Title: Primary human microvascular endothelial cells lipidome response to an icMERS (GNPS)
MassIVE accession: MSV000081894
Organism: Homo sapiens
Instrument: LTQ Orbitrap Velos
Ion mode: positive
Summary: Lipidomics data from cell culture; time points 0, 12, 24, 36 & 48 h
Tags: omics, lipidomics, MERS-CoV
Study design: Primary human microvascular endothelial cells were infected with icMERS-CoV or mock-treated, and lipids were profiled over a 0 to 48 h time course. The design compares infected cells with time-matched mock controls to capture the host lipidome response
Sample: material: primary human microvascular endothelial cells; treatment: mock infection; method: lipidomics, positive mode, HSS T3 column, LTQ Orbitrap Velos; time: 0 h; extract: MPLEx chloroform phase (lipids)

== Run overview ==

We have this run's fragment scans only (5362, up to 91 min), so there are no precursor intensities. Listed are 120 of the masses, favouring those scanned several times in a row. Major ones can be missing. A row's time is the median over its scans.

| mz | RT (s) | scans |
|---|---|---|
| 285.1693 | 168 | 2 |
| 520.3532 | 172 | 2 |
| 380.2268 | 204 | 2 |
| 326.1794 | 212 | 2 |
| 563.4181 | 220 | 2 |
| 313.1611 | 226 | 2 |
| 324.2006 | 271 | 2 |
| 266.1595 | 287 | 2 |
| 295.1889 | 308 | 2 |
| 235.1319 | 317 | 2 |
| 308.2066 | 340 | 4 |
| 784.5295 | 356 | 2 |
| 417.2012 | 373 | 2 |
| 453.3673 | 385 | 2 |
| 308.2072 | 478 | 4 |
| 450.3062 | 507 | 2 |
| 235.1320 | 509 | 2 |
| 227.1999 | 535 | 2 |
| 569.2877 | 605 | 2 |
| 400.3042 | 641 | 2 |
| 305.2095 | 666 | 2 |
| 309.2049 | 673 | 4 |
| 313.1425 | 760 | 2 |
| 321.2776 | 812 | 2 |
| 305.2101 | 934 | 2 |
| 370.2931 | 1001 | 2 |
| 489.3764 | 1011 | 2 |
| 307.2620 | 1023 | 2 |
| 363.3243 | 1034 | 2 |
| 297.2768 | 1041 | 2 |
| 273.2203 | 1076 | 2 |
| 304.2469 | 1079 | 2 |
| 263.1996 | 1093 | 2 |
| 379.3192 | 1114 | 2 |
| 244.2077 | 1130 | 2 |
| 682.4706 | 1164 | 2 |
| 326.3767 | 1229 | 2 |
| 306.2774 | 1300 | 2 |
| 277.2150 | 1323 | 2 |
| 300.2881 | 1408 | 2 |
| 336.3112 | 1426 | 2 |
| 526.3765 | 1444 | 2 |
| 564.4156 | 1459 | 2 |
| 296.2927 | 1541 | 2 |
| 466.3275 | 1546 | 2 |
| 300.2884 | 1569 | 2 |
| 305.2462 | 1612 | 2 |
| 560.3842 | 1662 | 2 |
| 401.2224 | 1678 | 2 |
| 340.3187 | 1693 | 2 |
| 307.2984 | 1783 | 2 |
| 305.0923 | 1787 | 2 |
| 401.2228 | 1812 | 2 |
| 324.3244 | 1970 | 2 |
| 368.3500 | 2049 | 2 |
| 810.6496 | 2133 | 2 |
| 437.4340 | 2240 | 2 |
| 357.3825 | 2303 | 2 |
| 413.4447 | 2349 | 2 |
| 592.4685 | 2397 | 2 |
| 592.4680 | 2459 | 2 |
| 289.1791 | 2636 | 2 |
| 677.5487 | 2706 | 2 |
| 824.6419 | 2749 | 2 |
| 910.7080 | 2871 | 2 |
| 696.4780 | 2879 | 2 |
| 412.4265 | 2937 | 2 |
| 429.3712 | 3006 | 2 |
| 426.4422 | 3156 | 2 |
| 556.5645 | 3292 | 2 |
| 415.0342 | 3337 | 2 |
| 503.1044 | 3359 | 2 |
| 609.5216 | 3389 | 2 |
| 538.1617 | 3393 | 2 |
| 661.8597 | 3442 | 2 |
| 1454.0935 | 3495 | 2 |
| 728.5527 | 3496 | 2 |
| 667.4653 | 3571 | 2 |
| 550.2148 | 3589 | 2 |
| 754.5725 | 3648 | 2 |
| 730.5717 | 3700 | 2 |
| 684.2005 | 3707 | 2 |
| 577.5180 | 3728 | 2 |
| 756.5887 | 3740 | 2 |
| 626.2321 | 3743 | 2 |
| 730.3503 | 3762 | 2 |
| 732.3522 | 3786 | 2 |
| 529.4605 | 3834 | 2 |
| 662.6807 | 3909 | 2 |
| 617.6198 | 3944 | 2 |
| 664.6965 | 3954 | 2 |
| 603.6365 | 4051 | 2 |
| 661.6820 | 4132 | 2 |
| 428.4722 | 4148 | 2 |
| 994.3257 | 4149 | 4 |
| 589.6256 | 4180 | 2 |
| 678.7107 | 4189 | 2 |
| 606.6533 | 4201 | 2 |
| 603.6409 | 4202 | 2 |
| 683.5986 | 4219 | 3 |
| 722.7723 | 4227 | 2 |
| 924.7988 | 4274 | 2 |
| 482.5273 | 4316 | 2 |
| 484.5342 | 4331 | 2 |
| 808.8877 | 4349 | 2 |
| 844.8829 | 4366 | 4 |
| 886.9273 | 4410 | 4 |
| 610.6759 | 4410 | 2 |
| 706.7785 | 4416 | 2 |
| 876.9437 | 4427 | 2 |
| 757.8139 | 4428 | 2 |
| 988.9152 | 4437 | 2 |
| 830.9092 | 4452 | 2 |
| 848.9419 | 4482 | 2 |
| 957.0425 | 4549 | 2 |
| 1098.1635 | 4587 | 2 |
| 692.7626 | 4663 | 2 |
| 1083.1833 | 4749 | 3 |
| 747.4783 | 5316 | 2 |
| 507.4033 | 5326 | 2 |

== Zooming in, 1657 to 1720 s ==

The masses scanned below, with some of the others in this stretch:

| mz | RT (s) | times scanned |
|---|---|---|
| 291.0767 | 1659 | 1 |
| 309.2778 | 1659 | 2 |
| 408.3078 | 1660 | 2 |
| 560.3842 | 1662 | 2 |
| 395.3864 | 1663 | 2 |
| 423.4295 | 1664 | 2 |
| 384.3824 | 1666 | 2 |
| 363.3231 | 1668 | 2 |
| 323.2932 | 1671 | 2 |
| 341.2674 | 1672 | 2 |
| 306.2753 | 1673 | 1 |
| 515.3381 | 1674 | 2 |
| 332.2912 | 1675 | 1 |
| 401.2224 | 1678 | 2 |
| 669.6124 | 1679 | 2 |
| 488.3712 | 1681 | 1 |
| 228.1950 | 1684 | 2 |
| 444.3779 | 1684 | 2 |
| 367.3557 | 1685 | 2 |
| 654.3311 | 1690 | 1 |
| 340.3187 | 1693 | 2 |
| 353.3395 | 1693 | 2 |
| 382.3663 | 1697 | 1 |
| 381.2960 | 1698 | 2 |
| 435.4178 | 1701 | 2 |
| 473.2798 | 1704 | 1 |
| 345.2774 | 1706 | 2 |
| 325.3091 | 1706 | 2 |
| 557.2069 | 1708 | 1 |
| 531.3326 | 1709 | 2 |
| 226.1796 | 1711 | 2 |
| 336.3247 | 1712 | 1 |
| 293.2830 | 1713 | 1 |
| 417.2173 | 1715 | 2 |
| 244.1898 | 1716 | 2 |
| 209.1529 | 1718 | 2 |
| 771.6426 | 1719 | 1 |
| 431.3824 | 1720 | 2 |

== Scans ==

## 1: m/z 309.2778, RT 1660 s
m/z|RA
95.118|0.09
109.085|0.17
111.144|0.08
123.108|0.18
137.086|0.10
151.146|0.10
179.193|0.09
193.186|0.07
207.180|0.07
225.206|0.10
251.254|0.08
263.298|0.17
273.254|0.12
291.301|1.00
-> Ion formula probably C20H37O2+. Some main peaks are unassigned, so the spectrum may be mixed.

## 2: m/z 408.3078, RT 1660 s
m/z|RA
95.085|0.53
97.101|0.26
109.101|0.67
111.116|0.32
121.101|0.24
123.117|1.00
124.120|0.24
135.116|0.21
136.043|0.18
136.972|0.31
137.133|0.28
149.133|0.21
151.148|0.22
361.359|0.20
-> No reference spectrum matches. Tentative formulas, best first: C24H42NO4+ 0.16. Small ions: 151.148 C11H19+, 149.133 C11H17+, 137.133 C10H17+, 135.116 C10H15+, 123.117 C9H15+, 121.101 C9H13+, 111.116 C8H15+, 109.101 C8H13+, 97.101 C7H13+, 95.085 C7H11+.

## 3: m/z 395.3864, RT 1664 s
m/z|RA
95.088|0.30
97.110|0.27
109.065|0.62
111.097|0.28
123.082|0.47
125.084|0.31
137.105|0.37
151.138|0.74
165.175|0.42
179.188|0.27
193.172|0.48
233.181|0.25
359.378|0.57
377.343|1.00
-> Ion formula C26H51O2+; adduct and structure open. This scan alone may not settle the call. Some main peaks are unassigned, so the spectrum may be mixed.

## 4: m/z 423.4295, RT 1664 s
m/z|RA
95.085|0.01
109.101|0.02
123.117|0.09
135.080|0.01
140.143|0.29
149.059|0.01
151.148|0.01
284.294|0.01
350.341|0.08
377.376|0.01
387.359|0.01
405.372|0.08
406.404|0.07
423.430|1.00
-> Tentatively N-(2,2,6,6-tetramethylpiperidin-4-yl)octadecanamide, CCCCCCCCCCCCCCCCCC(=O)NC1CC(C)(C)NC(C)(C)C1 or a related isomer (C27H54N2O, [M+H]+). Estimated probability 0.64.
Annotated peaks:
  109.101 C8H13+
  123.117 C9H15+
  140.143 C9H18N+
  151.148 C11H19+
  350.341 C23H44NO+ (loss of C4H11N)
  406.404 C27H52NO+ (loss of NH3)
  423.430 C27H55N2O+ precursor

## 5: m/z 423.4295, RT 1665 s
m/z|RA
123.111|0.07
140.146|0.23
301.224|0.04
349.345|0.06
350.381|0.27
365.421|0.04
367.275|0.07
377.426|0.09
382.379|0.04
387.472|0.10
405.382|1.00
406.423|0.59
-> Ion formula C27H55N2O+; adduct and structure open. This scan alone may not settle the call. Some main peaks are unassigned, so the spectrum may be mixed.

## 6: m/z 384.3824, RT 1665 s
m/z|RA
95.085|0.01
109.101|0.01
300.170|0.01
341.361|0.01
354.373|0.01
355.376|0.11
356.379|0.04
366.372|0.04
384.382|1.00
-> Ion formula probably C24H50NO2+.

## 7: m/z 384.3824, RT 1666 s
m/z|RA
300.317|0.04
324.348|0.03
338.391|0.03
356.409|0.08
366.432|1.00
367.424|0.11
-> Ion formula C24H50NO2+; adduct and structure open. Some main peaks are unassigned, so the spectrum may be mixed.

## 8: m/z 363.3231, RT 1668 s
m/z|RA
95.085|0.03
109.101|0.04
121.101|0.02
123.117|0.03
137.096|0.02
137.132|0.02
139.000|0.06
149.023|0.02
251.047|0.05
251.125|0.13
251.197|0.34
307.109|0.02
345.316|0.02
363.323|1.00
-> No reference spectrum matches. No formula scored well. Small ions: 137.132 C10H17+, 123.117 C9H15+, 121.101 C9H13+, 109.101 C8H13+, 95.085 C7H11+.

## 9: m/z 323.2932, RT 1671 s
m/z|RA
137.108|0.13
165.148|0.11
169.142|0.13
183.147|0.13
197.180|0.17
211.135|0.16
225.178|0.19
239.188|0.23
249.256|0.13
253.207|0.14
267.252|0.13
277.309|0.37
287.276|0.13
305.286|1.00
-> Ion formula probably C21H39O2+. Some main peaks are unassigned, so the spectrum may be mixed.

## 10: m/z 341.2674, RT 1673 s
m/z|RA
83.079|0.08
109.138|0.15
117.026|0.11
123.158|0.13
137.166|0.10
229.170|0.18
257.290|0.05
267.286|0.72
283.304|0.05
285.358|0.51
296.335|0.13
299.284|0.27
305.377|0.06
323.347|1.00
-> Ion formula C20H37O4+; adduct and structure open. This scan alone may not settle the call. Some main peaks are unassigned, so the spectrum may be mixed.

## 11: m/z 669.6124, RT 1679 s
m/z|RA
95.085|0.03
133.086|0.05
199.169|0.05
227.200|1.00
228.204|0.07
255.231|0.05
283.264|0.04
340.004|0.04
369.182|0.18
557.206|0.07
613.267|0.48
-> Ion formula probably C40H81N2O5+. Estimated probability 0.59.
Annotated peaks:
  199.169 C12H23O2+
  227.200 C14H27O2+
  255.231 C16H31O2+

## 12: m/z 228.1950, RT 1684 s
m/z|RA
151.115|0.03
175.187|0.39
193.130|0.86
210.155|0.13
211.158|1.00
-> Ion formula probably C13H26NO2+. Some main peaks are unassigned, so the spectrum may be mixed.

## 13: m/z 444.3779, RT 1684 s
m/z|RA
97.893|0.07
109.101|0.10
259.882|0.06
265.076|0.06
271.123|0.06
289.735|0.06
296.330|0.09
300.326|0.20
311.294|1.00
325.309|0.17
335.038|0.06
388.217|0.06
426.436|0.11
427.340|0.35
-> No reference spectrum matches. Tentative formulas, best first: C24H50N3O4+ 0.21. Small ions: 109.101 C8H13+.

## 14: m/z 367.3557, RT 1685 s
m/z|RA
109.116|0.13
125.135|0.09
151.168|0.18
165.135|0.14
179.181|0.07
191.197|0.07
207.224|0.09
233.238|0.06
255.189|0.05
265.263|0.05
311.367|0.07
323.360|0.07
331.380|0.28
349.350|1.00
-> Ion formula probably C24H47O2+.

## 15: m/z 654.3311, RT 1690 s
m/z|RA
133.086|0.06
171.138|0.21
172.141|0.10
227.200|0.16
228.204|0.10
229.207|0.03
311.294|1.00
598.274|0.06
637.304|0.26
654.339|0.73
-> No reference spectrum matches. No formula scored well. Precursor loses NH3 to 637.304. Small ions: 133.086 C6H13O3+.

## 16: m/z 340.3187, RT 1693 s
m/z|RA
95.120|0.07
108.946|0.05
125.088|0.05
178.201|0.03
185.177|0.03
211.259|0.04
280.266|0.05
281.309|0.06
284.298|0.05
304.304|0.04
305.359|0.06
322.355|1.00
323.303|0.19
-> Ion formula C21H42NO2+; adduct and structure open. This scan alone may not settle the call. Some main peaks are unassigned, so the spectrum may be mixed.

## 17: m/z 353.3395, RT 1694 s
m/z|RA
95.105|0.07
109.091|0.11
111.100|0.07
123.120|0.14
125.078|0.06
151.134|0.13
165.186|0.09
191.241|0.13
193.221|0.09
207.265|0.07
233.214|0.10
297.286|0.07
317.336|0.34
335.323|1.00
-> Ion formula C23H45O2+; adduct and structure open. This scan alone may not settle the call. Some main peaks are unassigned, so the spectrum may be mixed.

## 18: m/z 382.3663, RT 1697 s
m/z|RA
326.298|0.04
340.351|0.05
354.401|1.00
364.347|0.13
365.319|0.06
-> Ion formula probably C24H48NO2+. This scan alone may not settle the call. Some main peaks are unassigned, so the spectrum may be mixed.

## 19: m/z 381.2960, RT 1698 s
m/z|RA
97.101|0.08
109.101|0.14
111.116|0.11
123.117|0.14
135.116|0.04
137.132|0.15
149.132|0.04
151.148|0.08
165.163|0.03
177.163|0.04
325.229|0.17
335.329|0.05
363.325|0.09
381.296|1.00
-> Ion formula probably C21H42NaO4+. This scan alone may not settle the call. Estimated probability 0.70.
Annotated peaks:
  97.101 C7H13+
  109.101 C8H13+
  111.116 C8H15+
  123.117 C9H15+
  135.116 C10H15+
  137.132 C10H17+
  149.132 C11H17+
  151.148 C11H19+
  165.163 C12H21+
  177.163 C13H21+
  381.296 C21H42NaO4+ precursor

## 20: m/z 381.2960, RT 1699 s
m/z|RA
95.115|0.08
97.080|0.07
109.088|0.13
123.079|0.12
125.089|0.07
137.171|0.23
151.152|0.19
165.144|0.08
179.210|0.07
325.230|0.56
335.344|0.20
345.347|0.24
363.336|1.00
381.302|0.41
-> Ion formula probably C21H42NaO4+. This scan alone may not settle the call. Some main peaks are unassigned, so the spectrum may be mixed.

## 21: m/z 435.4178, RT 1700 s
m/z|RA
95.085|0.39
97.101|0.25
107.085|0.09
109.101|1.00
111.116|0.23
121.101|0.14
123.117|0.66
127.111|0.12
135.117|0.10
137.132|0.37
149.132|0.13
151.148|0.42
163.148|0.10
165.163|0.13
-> Likely formula C29H54O2 ([M+H]+, ion C29H55O2+). This scan alone may not settle the call. Estimated probability 0.71.
Annotated peaks:
  95.085 C7H11+
  97.101 C7H13+
  107.085 C8H11+
  109.101 C8H13+
  111.116 C8H15+
  121.101 C9H13+
  123.117 C9H15+
  127.111 C8H15O+
  135.117 C10H15+
  137.132 C10H17+
  149.132 C11H17+
  151.148 C11H19+
  163.148 C12H19+
  165.163 C12H21+

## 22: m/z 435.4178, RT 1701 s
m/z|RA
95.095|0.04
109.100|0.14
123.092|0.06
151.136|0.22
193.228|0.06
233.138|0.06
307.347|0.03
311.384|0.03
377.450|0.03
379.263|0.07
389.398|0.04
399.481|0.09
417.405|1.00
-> Ion formula probably C29H55O2+. This scan alone may not settle the call.

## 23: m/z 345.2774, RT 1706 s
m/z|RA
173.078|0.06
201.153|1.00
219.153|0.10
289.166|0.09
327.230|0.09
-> Ion formula C23H37O2+; adduct and structure open. This scan alone may not settle the call. Some main peaks are unassigned, so the spectrum may be mixed.

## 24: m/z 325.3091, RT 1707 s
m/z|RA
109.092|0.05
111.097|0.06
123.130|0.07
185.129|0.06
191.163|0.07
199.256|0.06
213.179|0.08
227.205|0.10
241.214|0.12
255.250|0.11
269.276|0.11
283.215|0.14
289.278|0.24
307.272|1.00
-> Ion formula C21H41O2+; adduct and structure open. This scan alone may not settle the call. Some main peaks are unassigned, so the spectrum may be mixed.

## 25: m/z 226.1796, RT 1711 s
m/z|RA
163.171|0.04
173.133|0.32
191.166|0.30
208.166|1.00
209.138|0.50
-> Ion formula probably C13H24NO2+. This scan alone may not settle the call.

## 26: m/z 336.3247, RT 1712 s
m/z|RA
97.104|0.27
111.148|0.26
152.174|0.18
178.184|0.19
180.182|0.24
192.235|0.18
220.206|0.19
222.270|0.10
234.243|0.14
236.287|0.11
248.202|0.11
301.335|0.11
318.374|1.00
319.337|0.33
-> Ion formula probably C22H42NO+. This scan alone may not settle the call. Some main peaks are unassigned, so the spectrum may be mixed.

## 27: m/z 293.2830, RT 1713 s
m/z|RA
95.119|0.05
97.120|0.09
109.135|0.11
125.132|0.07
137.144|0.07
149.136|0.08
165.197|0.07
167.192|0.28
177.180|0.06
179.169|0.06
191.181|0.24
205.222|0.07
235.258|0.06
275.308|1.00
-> Ion formula C20H37O+; adduct and structure open. This scan alone may not settle the call. Some main peaks are unassigned, so the spectrum may be mixed.

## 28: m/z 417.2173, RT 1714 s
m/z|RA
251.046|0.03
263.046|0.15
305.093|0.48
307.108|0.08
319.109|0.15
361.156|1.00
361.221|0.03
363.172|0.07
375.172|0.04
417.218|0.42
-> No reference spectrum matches. Tentative formulas, best first: C24H34O4P+ 0.31. Precursor loses C4H8 to 361.156.

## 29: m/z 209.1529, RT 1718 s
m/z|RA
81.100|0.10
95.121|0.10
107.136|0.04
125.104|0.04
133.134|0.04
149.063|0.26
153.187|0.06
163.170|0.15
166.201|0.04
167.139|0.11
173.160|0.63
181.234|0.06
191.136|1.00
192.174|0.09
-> Ion formula C13H21O2+; adduct and structure open. This scan alone may not settle the call. Some main peaks are unassigned, so the spectrum may be mixed.

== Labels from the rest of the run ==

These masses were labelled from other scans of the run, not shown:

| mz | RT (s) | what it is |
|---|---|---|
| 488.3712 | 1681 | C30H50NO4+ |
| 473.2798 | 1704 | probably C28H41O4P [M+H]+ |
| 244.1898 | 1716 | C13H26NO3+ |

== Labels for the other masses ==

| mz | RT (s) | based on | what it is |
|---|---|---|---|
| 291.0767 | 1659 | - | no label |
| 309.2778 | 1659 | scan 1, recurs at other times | tentatively C20H37O2+ (the spectrum may be mixed) (perhaps background, or a peak's tail) |
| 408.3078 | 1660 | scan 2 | no label |
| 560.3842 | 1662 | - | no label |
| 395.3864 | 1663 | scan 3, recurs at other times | probably C26H51O2+ (the spectrum may be mixed) (perhaps background, or a peak's tail) |
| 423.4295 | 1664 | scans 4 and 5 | tentatively N-(2,2,6,6-tetramethylpiperidin-4-yl)octadecanamide or an isomer, C27H54N2O [M+H]+, usually a lab contaminant |
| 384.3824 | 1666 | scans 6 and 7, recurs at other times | tentatively C24H50NO2+ (perhaps background, or a peak's tail) |
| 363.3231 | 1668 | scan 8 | no label |
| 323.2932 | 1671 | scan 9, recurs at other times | tentatively C21H39O2+ (the spectrum may be mixed) (perhaps background, or a peak's tail) |
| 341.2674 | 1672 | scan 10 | probably C20H37O4+ (the spectrum may be mixed) |
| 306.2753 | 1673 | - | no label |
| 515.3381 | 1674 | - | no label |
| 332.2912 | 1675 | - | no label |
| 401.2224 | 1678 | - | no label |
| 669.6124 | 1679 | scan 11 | tentatively C40H81N2O5+ |
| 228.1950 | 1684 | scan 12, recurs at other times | tentatively C13H26NO2+ (the spectrum may be mixed) (perhaps background, or a peak's tail) |
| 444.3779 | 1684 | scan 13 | no label |
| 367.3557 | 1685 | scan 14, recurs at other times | tentatively C24H47O2+ (perhaps background, or a peak's tail) |
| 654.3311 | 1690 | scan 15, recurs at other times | no label (perhaps background, or a peak's tail) |
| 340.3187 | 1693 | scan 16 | probably C21H42NO2+ (the spectrum may be mixed) |
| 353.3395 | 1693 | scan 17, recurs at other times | probably C23H45O2+ (the spectrum may be mixed) (perhaps background, or a peak's tail) |
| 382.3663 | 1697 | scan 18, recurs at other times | tentatively C24H48NO2+ (the spectrum may be mixed) (perhaps background, or a peak's tail) |
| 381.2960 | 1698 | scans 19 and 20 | tentatively C21H42NaO4+ |
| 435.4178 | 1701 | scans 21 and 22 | probably C29H54O2 [M+H]+ |
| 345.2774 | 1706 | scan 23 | probably C23H37O2+ (the spectrum may be mixed) |
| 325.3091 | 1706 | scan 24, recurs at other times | probably C21H41O2+ (the spectrum may be mixed) (perhaps background, or a peak's tail) |
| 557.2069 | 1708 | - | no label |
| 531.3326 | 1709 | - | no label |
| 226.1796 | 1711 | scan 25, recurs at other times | tentatively C13H24NO2+ (perhaps background, or a peak's tail) |
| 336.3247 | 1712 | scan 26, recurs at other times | tentatively C22H42NO+ (the spectrum may be mixed) (perhaps background, or a peak's tail) |
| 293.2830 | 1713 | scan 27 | probably C20H37O+ (the spectrum may be mixed) |
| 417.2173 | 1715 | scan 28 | no label |
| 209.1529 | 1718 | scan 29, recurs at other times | probably C13H21O2+ (the spectrum may be mixed) (perhaps background, or a peak's tail) |
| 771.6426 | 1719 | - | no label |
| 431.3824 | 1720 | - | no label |